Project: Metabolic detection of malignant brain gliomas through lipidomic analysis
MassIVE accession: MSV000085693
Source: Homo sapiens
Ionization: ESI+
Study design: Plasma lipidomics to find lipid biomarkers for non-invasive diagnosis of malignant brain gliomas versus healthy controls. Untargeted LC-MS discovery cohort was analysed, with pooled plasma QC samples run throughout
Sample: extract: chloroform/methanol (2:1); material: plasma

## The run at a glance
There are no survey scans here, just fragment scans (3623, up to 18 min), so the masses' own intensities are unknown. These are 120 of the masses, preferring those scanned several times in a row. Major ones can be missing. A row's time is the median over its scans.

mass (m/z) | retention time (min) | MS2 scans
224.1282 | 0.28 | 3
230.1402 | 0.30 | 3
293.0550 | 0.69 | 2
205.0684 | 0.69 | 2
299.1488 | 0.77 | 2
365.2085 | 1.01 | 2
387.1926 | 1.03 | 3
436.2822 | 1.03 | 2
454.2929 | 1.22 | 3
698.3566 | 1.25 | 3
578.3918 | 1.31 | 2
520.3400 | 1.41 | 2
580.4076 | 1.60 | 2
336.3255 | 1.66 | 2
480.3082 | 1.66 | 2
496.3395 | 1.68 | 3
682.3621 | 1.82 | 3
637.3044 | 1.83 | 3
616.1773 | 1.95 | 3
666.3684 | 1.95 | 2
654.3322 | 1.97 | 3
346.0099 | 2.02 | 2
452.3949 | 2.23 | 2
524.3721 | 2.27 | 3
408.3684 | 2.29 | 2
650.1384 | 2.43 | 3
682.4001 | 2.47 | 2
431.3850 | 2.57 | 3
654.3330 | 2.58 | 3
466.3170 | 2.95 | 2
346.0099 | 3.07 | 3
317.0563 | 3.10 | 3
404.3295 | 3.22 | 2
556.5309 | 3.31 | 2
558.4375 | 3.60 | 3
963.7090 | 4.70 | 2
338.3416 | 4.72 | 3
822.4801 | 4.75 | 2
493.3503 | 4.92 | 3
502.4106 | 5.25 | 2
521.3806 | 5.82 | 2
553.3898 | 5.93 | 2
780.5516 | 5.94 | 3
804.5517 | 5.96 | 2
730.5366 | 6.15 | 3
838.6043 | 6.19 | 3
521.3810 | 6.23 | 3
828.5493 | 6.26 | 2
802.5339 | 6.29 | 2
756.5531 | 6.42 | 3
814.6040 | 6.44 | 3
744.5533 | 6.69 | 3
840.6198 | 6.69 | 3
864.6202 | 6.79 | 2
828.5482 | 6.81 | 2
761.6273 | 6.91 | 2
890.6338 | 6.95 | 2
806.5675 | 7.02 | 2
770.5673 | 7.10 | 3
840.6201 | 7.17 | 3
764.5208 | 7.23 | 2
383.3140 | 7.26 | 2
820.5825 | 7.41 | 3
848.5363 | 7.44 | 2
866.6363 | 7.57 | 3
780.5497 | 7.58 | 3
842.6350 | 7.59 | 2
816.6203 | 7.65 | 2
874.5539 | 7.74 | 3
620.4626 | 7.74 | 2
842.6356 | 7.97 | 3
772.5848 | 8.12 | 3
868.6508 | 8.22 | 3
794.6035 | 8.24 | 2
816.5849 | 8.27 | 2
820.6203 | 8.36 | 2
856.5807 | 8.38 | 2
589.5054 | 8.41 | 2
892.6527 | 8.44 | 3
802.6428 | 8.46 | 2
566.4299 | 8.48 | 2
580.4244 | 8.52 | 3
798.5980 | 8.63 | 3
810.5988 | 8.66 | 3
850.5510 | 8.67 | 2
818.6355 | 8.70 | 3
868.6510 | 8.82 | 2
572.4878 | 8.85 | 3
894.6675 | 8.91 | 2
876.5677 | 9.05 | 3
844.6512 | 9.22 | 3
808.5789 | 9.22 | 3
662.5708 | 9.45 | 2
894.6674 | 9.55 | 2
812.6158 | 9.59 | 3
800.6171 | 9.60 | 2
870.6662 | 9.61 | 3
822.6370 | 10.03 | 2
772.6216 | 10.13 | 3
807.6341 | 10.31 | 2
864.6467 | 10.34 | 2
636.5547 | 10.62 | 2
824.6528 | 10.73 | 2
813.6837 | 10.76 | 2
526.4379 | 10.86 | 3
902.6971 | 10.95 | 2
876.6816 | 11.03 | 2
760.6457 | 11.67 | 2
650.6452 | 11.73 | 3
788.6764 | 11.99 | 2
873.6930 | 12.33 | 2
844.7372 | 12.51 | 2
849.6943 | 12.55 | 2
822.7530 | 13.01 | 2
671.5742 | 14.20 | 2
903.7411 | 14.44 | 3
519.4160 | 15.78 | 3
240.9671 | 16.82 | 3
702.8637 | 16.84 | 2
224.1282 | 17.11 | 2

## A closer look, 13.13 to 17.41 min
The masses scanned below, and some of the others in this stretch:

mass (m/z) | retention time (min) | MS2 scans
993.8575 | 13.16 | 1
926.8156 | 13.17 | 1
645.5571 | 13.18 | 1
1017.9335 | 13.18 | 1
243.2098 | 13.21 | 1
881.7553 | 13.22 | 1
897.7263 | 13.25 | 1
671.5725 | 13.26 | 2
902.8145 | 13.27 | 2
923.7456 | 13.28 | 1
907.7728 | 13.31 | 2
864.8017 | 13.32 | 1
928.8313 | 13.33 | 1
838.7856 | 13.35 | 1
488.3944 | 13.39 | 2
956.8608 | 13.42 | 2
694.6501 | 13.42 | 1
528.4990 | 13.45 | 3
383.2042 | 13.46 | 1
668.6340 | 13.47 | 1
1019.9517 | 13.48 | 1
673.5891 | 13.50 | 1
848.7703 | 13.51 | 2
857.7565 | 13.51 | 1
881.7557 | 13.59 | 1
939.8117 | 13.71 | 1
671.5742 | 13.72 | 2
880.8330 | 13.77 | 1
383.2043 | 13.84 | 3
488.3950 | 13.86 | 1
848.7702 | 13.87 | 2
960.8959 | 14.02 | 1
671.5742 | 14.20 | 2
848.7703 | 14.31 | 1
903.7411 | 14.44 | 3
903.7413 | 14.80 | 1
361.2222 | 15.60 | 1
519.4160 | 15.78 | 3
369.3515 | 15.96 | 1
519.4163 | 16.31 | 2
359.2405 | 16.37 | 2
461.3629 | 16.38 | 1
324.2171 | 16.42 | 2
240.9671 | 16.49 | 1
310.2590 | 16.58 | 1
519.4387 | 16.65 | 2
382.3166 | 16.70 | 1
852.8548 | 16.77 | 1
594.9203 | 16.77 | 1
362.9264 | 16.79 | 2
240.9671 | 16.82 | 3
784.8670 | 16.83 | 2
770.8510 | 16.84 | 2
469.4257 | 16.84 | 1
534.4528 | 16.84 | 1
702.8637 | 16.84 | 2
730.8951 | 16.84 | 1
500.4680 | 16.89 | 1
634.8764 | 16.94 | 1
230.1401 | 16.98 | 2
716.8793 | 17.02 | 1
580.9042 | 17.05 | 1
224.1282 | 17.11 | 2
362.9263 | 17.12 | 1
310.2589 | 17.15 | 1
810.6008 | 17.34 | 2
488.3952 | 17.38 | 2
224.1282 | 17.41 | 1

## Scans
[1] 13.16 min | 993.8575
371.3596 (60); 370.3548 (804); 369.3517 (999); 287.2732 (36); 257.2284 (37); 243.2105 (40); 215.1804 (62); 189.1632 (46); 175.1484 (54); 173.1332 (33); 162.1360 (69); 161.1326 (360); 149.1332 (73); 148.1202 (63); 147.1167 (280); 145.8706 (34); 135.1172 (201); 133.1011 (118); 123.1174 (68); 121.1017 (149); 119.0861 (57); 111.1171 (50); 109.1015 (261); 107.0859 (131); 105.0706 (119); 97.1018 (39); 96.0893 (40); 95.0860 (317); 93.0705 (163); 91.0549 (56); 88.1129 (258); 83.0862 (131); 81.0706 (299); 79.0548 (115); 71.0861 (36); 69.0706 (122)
Composition C63H113N2O6+; not identified further. This ion alone may not settle the call.
Fragment ions: m/z 69.0706 C5H9+; m/z 79.0548 C6H7+; m/z 81.0706 C6H9+; m/z 83.0862 C6H11+; m/z 88.1129 C5H14N+; m/z 91.0549 C7H7+; m/z 93.0705 C7H9+; m/z 95.0860 C7H11+; m/z 105.0706 C8H9+; m/z 107.0859 C8H11+; m/z 109.1015 C8H13+; m/z 111.1171 C8H15+; m/z 119.0861 C9H11+; m/z 121.1017 C9H13+; m/z 123.1174 C9H15+; m/z 133.1011 C10H13+; m/z 135.1172 C10H15+; m/z 147.1167 C11H15+; m/z 149.1332 C11H17+; m/z 161.1326 C12H17+; m/z 175.1484 C13H19+; m/z 215.1804 C16H23+; m/z 369.3517 C27H45+

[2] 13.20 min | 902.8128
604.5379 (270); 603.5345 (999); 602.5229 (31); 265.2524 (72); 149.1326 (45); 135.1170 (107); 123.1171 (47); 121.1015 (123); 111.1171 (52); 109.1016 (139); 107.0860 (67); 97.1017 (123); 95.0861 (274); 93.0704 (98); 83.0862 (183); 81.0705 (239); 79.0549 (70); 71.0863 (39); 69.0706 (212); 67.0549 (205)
Level 3: TG 54:3 | C57H104O6 | [M+NH4]+.
Fragment ions: m/z 67.0549 C5H7+; m/z 69.0706 C5H9+; m/z 79.0549 C6H7+; m/z 81.0705 C6H9+; m/z 83.0862 C6H11+; m/z 93.0704 C7H9+; m/z 95.0861 C7H11+; m/z 97.1017 C7H13+; m/z 107.0860 C8H11+; m/z 109.1016 C8H13+; m/z 111.1171 C8H15+; m/z 121.1015 C9H13+; m/z 123.1171 C9H15+; m/z 135.1170 C10H15+; m/z 149.1326 C11H17+; m/z 265.2524 C18H33O+; m/z 603.5345 C39H71O4+

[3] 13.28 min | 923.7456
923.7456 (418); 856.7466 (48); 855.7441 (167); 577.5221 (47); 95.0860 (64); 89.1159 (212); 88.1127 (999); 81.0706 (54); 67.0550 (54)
Comes out with scan 2, and the two masses fit one molecule, C57H104O6, as [M+NH4]+ there and [M+K]+ here. So this ion is probably C57H104KO6+.

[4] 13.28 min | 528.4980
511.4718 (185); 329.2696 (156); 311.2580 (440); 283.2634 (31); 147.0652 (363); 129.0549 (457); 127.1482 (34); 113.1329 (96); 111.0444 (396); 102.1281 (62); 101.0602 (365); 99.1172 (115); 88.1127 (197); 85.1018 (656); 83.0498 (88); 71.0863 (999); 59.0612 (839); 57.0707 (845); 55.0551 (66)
C32H66NO4+; most likely C32H62O4 as [M+NH4]+. No structure assigned. Likely class: Fatty Acyls.
Fragment ions: m/z 55.0551 C4H7+; m/z 57.0707 C4H9+; m/z 71.0863 C5H11+; m/z 83.0498 C5H7O+; m/z 85.1018 C6H13+; m/z 99.1172 C7H15+; m/z 101.0602 C5H9O2+; m/z 111.0444 C6H7O2+; m/z 113.1329 C8H17+; m/z 129.0549 C6H9O3+; m/z 147.0652 C6H11O4+; m/z 329.2696 C19H37O4+; m/z 511.4718 C32H63O4+
Chance of each structure for C32H62O4 [M+NH4]+: bis(11-methyldodecyl) hexanedioate, CC(C)CCCCCCCCCCOC(=O)CCCCC(=O)OCCCCCCCCCCC(C)C 0.16; ditridecyl hexanedioate, CCCCCCCCCCCCCOC(=O)CCCCC(=O)OCCCCCCCCCCCCC 0.12; something else 0.72

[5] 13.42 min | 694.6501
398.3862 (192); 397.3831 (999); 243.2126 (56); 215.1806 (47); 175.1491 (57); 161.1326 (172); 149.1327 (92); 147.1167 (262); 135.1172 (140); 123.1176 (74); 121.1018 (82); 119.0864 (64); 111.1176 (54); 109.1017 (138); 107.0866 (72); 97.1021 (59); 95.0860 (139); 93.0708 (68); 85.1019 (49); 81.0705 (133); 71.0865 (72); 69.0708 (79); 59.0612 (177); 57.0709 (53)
C47H84NO2+; most likely C47H80O2 as [M+NH4]+. No structure assigned. Likely class: Steroids and steroid derivatives.
Fragment ions: m/z 57.0709 C4H9+; m/z 69.0708 C5H9+; m/z 71.0865 C5H11+; m/z 81.0705 C6H9+; m/z 85.1019 C6H13+; m/z 93.0708 C7H9+; m/z 95.0860 C7H11+; m/z 97.1021 C7H13+; m/z 107.0866 C8H11+; m/z 109.1017 C8H13+; m/z 111.1176 C8H15+; m/z 119.0864 C9H11+; m/z 121.1018 C9H13+; m/z 123.1176 C9H15+; m/z 135.1172 C10H15+; m/z 147.1167 C11H15+; m/z 149.1327 C11H17+; m/z 161.1326 C12H17+; m/z 175.1491 C13H19+; m/z 215.1806 C16H23+; m/z 243.2126 C18H27+; m/z 397.3831 C29H49+

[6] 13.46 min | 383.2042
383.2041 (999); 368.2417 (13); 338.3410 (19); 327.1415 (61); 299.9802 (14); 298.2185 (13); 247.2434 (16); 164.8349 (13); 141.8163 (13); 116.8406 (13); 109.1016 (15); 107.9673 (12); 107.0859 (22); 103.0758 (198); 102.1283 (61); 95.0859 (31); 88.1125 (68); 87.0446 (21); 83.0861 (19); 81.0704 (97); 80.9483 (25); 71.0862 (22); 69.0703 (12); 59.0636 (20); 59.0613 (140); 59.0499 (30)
[M+Na]+ of C18H32O7; best candidate, uncertain: Tributyl citrate, CCCCOC(=O)CC(O)(CC(=O)OCCCC)C(=O)OCCCC.
Fragment ions: m/z 59.0499 C3H7O+; m/z 69.0703 C5H9+; m/z 71.0862 C5H11+; m/z 81.0704 C6H9+; m/z 83.0861 C6H11+; m/z 87.0446 C4H7O2+; m/z 95.0859 C7H11+; m/z 103.0758 C5H11O2+; m/z 107.0859 C8H11+; m/z 109.1016 C8H13+; m/z 327.1415 C14H24NaO7+; m/z 383.2041 precursor
Chance of each structure for C18H32O7 [M+Na]+: Tributyl citrate, CCCCOC(=O)CC(O)(CC(=O)OCCCC)C(=O)OCCCC 0.70; something else 0.30

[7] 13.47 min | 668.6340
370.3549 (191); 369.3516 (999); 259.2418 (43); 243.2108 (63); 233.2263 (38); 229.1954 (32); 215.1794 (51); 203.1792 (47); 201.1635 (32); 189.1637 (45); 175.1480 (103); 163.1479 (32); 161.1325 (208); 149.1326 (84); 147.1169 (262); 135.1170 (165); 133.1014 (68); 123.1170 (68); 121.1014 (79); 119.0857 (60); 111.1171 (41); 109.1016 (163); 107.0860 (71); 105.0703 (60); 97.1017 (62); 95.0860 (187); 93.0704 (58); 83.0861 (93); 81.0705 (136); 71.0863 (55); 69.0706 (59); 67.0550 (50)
cholesteryl ester; CE 18:1; C45H78O2; [M+NH4]+.
Fragment ions: m/z 67.0550 C5H7+; m/z 69.0706 C5H9+; m/z 71.0863 C5H11+; m/z 81.0705 C6H9+; m/z 83.0861 C6H11+; m/z 93.0704 C7H9+; m/z 95.0860 C7H11+; m/z 97.1017 C7H13+; m/z 105.0703 C8H9+; m/z 107.0860 C8H11+; m/z 109.1016 C8H13+; m/z 111.1171 C8H15+; m/z 119.0857 C9H11+; m/z 121.1014 C9H13+; m/z 123.1170 C9H15+; m/z 133.1014 C10H13+; m/z 135.1170 C10H15+; m/z 147.1169 C11H15+; m/z 149.1326 C11H17+; m/z 161.1325 C12H17+; m/z 175.1480 C13H19+; m/z 189.1637 C14H21+; m/z 203.1792 C15H23+; m/z 215.1794 C16H23+; m/z 243.2108 C18H27+; m/z 259.2418 C19H31+; m/z 369.3516 C27H45+

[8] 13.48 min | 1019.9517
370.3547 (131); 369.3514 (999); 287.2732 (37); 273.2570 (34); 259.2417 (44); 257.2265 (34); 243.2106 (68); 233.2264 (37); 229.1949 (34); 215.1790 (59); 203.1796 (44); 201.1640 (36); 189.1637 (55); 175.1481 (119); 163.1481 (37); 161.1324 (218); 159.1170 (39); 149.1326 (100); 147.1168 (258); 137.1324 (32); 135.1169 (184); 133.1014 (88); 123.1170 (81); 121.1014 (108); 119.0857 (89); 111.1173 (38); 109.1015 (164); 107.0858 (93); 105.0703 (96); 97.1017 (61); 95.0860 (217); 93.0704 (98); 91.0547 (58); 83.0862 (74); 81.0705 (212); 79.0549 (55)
Small ions: 161.1324 C12H17+, 149.1326 C11H17+, 147.1168 C11H15+, 135.1169 C10H15+, 133.1014 C10H13+, 123.1170 C9H15+, 121.1014 C9H13+, 119.0857 C9H11+, 109.1015 C8H13+, 107.0858 C8H11+, 105.0703 C8H9+, 97.1017 C7H13+, 95.0860 C7H11+, 93.0704 C7H9+, 91.0547 C7H7+, 83.0862 C6H11+, 81.0705 C6H9+, 79.0549 C6H7+. Formula: undetermined. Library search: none.

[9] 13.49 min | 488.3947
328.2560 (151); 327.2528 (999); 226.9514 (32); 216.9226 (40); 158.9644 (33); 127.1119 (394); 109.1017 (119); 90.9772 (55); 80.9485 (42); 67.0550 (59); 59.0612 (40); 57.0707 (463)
Tentative composition C27H54NO6+.
Fragment ions: m/z 57.0707 C4H9+; m/z 67.0550 C5H7+; m/z 109.1017 C8H13+; m/z 127.1119 C8H15O+; m/z 327.2528 C19H35O4+

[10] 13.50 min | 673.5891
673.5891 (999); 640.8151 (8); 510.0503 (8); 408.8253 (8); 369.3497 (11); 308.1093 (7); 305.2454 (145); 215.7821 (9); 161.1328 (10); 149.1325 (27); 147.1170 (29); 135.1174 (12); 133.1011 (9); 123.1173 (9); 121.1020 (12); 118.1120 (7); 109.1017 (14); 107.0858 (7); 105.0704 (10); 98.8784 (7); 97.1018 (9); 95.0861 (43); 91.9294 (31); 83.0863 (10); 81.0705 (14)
Appears at about the same time as scan 7, and together they fit one molecule, C45H78O2, as [M+NH4]+ there and [M+Na]+ here. The ion is then C45H78NaO2+.
Fragment ions: m/z 81.0705 C6H9+; m/z 83.0863 C6H11+; m/z 95.0861 C7H11+; m/z 97.1018 C7H13+; m/z 105.0704 C8H9+; m/z 107.0858 C8H11+; m/z 109.1017 C8H13+; m/z 121.1020 C9H13+; m/z 123.1173 C9H15+; m/z 133.1011 C10H13+; m/z 135.1174 C10H15+; m/z 147.1170 C11H15+; m/z 149.1325 C11H17+; m/z 161.1328 C12H17+; m/z 305.2454 C18H34NaO2+; m/z 673.5891 precursor

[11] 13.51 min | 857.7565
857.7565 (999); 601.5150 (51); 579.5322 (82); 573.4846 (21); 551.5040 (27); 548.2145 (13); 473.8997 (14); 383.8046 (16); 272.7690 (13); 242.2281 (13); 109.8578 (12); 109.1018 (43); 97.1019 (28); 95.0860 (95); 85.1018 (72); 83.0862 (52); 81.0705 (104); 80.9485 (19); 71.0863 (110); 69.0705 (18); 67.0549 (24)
Tentative composition C53H102NaO6+.
Fragment ions: m/z 67.0549 C5H7+; m/z 69.0705 C5H9+; m/z 71.0863 C5H11+; m/z 81.0705 C6H9+; m/z 83.0862 C6H11+; m/z 85.1018 C6H13+; m/z 95.0860 C7H11+; m/z 97.1019 C7H13+; m/z 109.1018 C8H13+; m/z 573.4846 C35H66NaO4+; m/z 579.5322 C35H72NaO4+; m/z 857.7565 precursor

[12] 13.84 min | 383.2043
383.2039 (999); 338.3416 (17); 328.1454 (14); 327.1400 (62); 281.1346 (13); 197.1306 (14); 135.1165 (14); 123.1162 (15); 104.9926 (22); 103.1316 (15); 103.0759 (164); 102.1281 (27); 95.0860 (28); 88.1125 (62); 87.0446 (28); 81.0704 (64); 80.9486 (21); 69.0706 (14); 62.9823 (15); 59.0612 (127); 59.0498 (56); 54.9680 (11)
Likely Tributyl citrate, CCCCOC(=O)CC(O)(CC(=O)OCCCC)C(=O)OCCCC (C18H32O7, [M+Na]+).
Fragment ions: m/z 59.0498 C3H7O+; m/z 69.0706 C5H9+; m/z 81.0704 C6H9+; m/z 87.0446 C4H7O2+; m/z 95.0860 C7H11+; m/z 103.0759 C5H11O2+ from *C(=O)OCCCC; m/z 135.1165 C10H15+; m/z 383.2039 precursor
Chance of each structure for C18H32O7 [M+Na]+: Tributyl citrate, CCCCOC(=O)CC(O)(CC(=O)OCCCC)C(=O)OCCCC 0.71; something else 0.29

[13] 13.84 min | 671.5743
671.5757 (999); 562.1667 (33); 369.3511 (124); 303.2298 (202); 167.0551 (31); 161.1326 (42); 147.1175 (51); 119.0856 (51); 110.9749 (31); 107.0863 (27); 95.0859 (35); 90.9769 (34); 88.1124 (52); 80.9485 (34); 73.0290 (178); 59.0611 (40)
C45H76NaO2+; most likely C45H76O2 as [M+Na]+. No structure assigned. Likely class: Steroids and steroid derivatives. A better scan would help confirm this.
Fragment ions: m/z 73.0290 C3H5O2+; m/z 95.0859 C7H11+; m/z 107.0863 C8H11+; m/z 119.0856 C9H11+; m/z 147.1175 C11H15+; m/z 161.1326 C12H17+; m/z 303.2298 C18H32NaO2+; m/z 671.5757 precursor

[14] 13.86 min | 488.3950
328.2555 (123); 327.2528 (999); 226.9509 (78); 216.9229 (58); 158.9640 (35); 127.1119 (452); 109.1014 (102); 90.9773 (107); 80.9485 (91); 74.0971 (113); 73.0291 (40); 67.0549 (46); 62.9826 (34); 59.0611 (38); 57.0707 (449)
Tentative composition C27H54NO6+.
Fragment ions: m/z 57.0707 C4H9+; m/z 67.0549 C5H7+; m/z 73.0291 C3H5O2+; m/z 109.1014 C8H13+; m/z 127.1119 C8H15O+; m/z 327.2528 C19H35O4+

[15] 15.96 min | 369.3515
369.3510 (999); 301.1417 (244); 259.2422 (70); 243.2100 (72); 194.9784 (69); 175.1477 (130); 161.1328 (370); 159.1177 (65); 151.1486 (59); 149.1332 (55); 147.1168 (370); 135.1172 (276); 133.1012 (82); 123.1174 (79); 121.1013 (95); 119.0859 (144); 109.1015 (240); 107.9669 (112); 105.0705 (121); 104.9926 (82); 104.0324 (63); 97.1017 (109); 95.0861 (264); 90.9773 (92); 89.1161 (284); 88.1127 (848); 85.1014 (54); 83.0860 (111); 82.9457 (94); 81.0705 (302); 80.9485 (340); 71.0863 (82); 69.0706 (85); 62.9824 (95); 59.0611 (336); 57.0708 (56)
Tentative composition C27H45+.

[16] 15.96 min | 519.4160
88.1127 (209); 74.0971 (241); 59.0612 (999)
Tentative formulas, best first: C31H55N2O4+ 0.87. The first would be C31H54N2O4 as [M+H]+. Under C31H55N2O4+: fragment formulas: 88.1127 C5H14N+, 74.0971 C4H12N+, 59.0612 C2H7N2+. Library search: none.

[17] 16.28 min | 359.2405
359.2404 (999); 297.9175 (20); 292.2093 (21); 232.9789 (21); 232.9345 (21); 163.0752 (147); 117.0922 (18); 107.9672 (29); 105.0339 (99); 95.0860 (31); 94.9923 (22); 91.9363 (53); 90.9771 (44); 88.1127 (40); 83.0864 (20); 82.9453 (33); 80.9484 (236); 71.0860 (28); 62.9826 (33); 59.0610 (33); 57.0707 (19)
Composition C17H36NaO6+; not identified further. This ion alone may not settle the call.

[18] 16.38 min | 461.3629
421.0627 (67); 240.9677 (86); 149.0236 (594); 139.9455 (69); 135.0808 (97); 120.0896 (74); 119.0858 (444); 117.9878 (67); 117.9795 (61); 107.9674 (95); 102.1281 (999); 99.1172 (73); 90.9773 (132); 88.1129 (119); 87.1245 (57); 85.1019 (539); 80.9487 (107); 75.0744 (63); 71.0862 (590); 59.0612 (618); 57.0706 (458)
C29H49O4+; most likely C29H48O4 as [M+H]+. No structure assigned.
Fragment ions: m/z 57.0706 C4H9+; m/z 71.0862 C5H11+; m/z 85.1019 C6H13+; m/z 99.1172 C7H15+; m/z 119.0858 C9H11+; m/z 135.0808 C9H11O+; m/z 149.0236 C8H5O3+

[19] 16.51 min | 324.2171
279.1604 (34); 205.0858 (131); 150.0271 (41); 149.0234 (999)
[M+NH4]+ of C18H26O4; a weak lead is 2-O-(3-methylbutyl) 1-O-pentyl benzene-1,2-dicarboxylate, CCCCCOC(=O)c1ccccc1C(=O)OCCC(C)C or something close to it. Likely class: Benzene and substituted derivatives.
Fragment ions: m/z 149.0234 C8H5O3+

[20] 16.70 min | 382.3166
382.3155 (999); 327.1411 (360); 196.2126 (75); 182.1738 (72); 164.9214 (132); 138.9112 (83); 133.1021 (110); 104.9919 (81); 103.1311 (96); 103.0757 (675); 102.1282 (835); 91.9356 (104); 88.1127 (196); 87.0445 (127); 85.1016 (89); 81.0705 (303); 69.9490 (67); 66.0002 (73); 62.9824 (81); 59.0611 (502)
Small ions: 133.1021 C10H13+, 102.1282 C6H16N+, 88.1127 C5H14N+, 87.0445 C4H7O2+, 85.1016 C6H13+, 81.0705 C6H9+, 59.0611 C2H7N2+. Tentative formulas, best first: C20H40N5O2+ 0.14. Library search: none.

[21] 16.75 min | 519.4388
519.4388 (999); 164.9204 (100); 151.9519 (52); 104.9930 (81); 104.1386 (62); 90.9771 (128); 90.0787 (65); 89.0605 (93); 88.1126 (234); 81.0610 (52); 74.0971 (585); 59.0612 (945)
Composition C31H60NaO4+; not identified further. This ion alone may not settle the call. Much of the strong signal is not assigned to this ion.

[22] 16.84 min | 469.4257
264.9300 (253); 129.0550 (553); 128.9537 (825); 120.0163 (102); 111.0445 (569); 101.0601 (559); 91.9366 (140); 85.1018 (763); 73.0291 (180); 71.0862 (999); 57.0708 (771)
Small ions: 111.0445 C6H7O2+, 101.0601 C5H9O2+, 85.1018 C6H13+, 73.0291 C3H5O2+, 71.0862 C5H11+, 57.0708 C4H9+. Formula: undetermined. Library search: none.

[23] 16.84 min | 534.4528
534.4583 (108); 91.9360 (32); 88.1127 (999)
Small ions: 88.1127 C5H14N+. Tentative formulas, best first: C33H60NO4+ 0.41. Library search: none.

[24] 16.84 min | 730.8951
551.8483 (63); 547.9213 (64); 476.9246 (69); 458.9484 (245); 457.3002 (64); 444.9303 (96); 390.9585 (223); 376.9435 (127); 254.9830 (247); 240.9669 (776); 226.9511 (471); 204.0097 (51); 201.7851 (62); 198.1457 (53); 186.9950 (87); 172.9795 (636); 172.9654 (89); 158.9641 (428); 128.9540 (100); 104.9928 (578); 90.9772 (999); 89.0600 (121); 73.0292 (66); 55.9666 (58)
Small ions: 89.0600 C4H9O2+, 73.0292 C3H5O2+. Formula: undetermined. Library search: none.

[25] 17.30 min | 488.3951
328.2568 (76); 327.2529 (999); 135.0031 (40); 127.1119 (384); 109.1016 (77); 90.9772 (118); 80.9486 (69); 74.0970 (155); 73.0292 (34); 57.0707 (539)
Tentative composition C27H54NO6+.
Fragment ions: m/z 57.0707 C4H9+; m/z 109.1016 C8H13+; m/z 127.1119 C8H15O+; m/z 327.2529 C19H35O4+

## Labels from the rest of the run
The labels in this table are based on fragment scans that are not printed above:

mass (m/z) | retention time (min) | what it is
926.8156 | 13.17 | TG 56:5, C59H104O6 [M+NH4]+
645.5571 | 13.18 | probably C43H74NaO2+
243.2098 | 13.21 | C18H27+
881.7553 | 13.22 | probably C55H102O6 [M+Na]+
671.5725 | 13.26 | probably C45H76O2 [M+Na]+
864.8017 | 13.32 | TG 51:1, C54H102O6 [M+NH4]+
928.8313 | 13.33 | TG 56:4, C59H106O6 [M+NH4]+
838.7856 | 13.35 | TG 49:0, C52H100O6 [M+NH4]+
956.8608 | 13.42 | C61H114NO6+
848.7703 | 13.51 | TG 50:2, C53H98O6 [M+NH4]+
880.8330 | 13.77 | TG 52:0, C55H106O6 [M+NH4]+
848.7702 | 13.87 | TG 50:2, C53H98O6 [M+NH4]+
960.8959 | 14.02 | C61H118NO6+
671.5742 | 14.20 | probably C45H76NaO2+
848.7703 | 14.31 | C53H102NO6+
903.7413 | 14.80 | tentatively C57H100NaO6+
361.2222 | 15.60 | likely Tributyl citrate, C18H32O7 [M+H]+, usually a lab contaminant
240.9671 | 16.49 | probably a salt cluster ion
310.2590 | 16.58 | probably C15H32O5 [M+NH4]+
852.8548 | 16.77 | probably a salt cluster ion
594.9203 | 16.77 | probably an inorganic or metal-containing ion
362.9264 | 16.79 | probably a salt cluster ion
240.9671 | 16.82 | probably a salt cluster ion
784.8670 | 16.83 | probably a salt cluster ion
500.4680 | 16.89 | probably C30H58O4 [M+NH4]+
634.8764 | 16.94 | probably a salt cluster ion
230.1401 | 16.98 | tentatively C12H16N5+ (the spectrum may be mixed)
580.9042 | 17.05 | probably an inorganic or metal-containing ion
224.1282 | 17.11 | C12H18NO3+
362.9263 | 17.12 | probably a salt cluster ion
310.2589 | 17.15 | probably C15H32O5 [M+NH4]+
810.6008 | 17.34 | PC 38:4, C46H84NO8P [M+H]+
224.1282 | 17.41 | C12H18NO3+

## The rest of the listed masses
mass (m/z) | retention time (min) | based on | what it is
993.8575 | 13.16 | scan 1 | probably C63H113N2O6+
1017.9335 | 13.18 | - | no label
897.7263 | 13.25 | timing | probably [M+K]+ of the molecule that gives 881.7553 (C55H102O6)
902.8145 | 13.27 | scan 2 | TG 54:3, C57H104O6 [M+NH4]+
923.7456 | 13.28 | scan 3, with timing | probably [M+K]+ of the molecule that gives 902.8145 (TG 54:3)
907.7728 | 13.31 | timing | probably [M+Na]+ of the molecule that gives 902.8145 (TG 54:3)
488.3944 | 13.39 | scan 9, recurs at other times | tentatively C27H54NO6+ (perhaps background, or a peak's tail)
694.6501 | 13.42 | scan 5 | probably C47H80O2 [M+NH4]+
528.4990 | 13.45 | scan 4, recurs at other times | probably C32H62O4 [M+NH4]+ (perhaps background, or a peak's tail)
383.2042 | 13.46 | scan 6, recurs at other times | tentatively Tributyl citrate, C18H32O7 [M+Na]+, usually a lab contaminant (perhaps background, or a peak's tail)
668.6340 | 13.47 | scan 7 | CE 18:1, C45H78O2 [M+NH4]+
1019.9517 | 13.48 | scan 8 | no label
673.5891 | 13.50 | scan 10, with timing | probably [M+Na]+ of the molecule that gives 668.6340 (CE 18:1)
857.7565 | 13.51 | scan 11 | tentatively C53H102NaO6+
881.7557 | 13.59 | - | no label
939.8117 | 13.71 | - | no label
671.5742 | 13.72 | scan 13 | probably C45H76O2 [M+Na]+
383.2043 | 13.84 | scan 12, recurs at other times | likely Tributyl citrate, C18H32O7 [M+Na]+, usually a lab contaminant (perhaps background, or a peak's tail)
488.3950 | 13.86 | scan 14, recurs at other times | tentatively C27H54NO6+ (perhaps background, or a peak's tail)
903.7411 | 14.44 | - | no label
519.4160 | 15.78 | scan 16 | no label
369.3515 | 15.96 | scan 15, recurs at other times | tentatively C27H45+ (perhaps background, or a peak's tail)
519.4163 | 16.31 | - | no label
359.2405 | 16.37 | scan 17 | probably C17H36NaO6+
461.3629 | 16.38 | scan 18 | probably C29H48O4 [M+H]+
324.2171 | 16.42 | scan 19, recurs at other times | tentatively 2-O-(3-methylbutyl) 1-O-pentyl benzene-1,2-dicarboxylate or an isomer, C18H26O4 [M+NH4]+, usually a lab contaminant (perhaps background, or a peak's tail)
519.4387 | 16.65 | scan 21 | probably C31H60NaO4+ (the spectrum may be mixed)
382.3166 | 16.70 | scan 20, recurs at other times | no label (perhaps background, or a peak's tail)
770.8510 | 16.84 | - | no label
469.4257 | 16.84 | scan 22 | no label
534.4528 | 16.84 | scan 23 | no label
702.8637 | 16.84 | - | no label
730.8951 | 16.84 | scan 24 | no label
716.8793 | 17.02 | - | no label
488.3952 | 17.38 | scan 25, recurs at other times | tentatively C27H54NO6+ (perhaps background, or a peak's tail)

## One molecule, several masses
- At 13.22 min, 2 masses probably come from one molecule, C55H102O6: 881.7553 [M+Na]+ and 897.7263 [M+K]+.
- At 13.27 min, 3 masses probably come from one molecule, TG 54:3 (C57H104O6): 902.8145 [M+NH4]+, 907.7728 [M+Na]+ and 923.7456 [M+K]+.
- At 13.47 min, 2 masses probably come from one molecule, CE 18:1 (C45H78O2): 668.6340 [M+NH4]+ and 673.5891 [M+Na]+.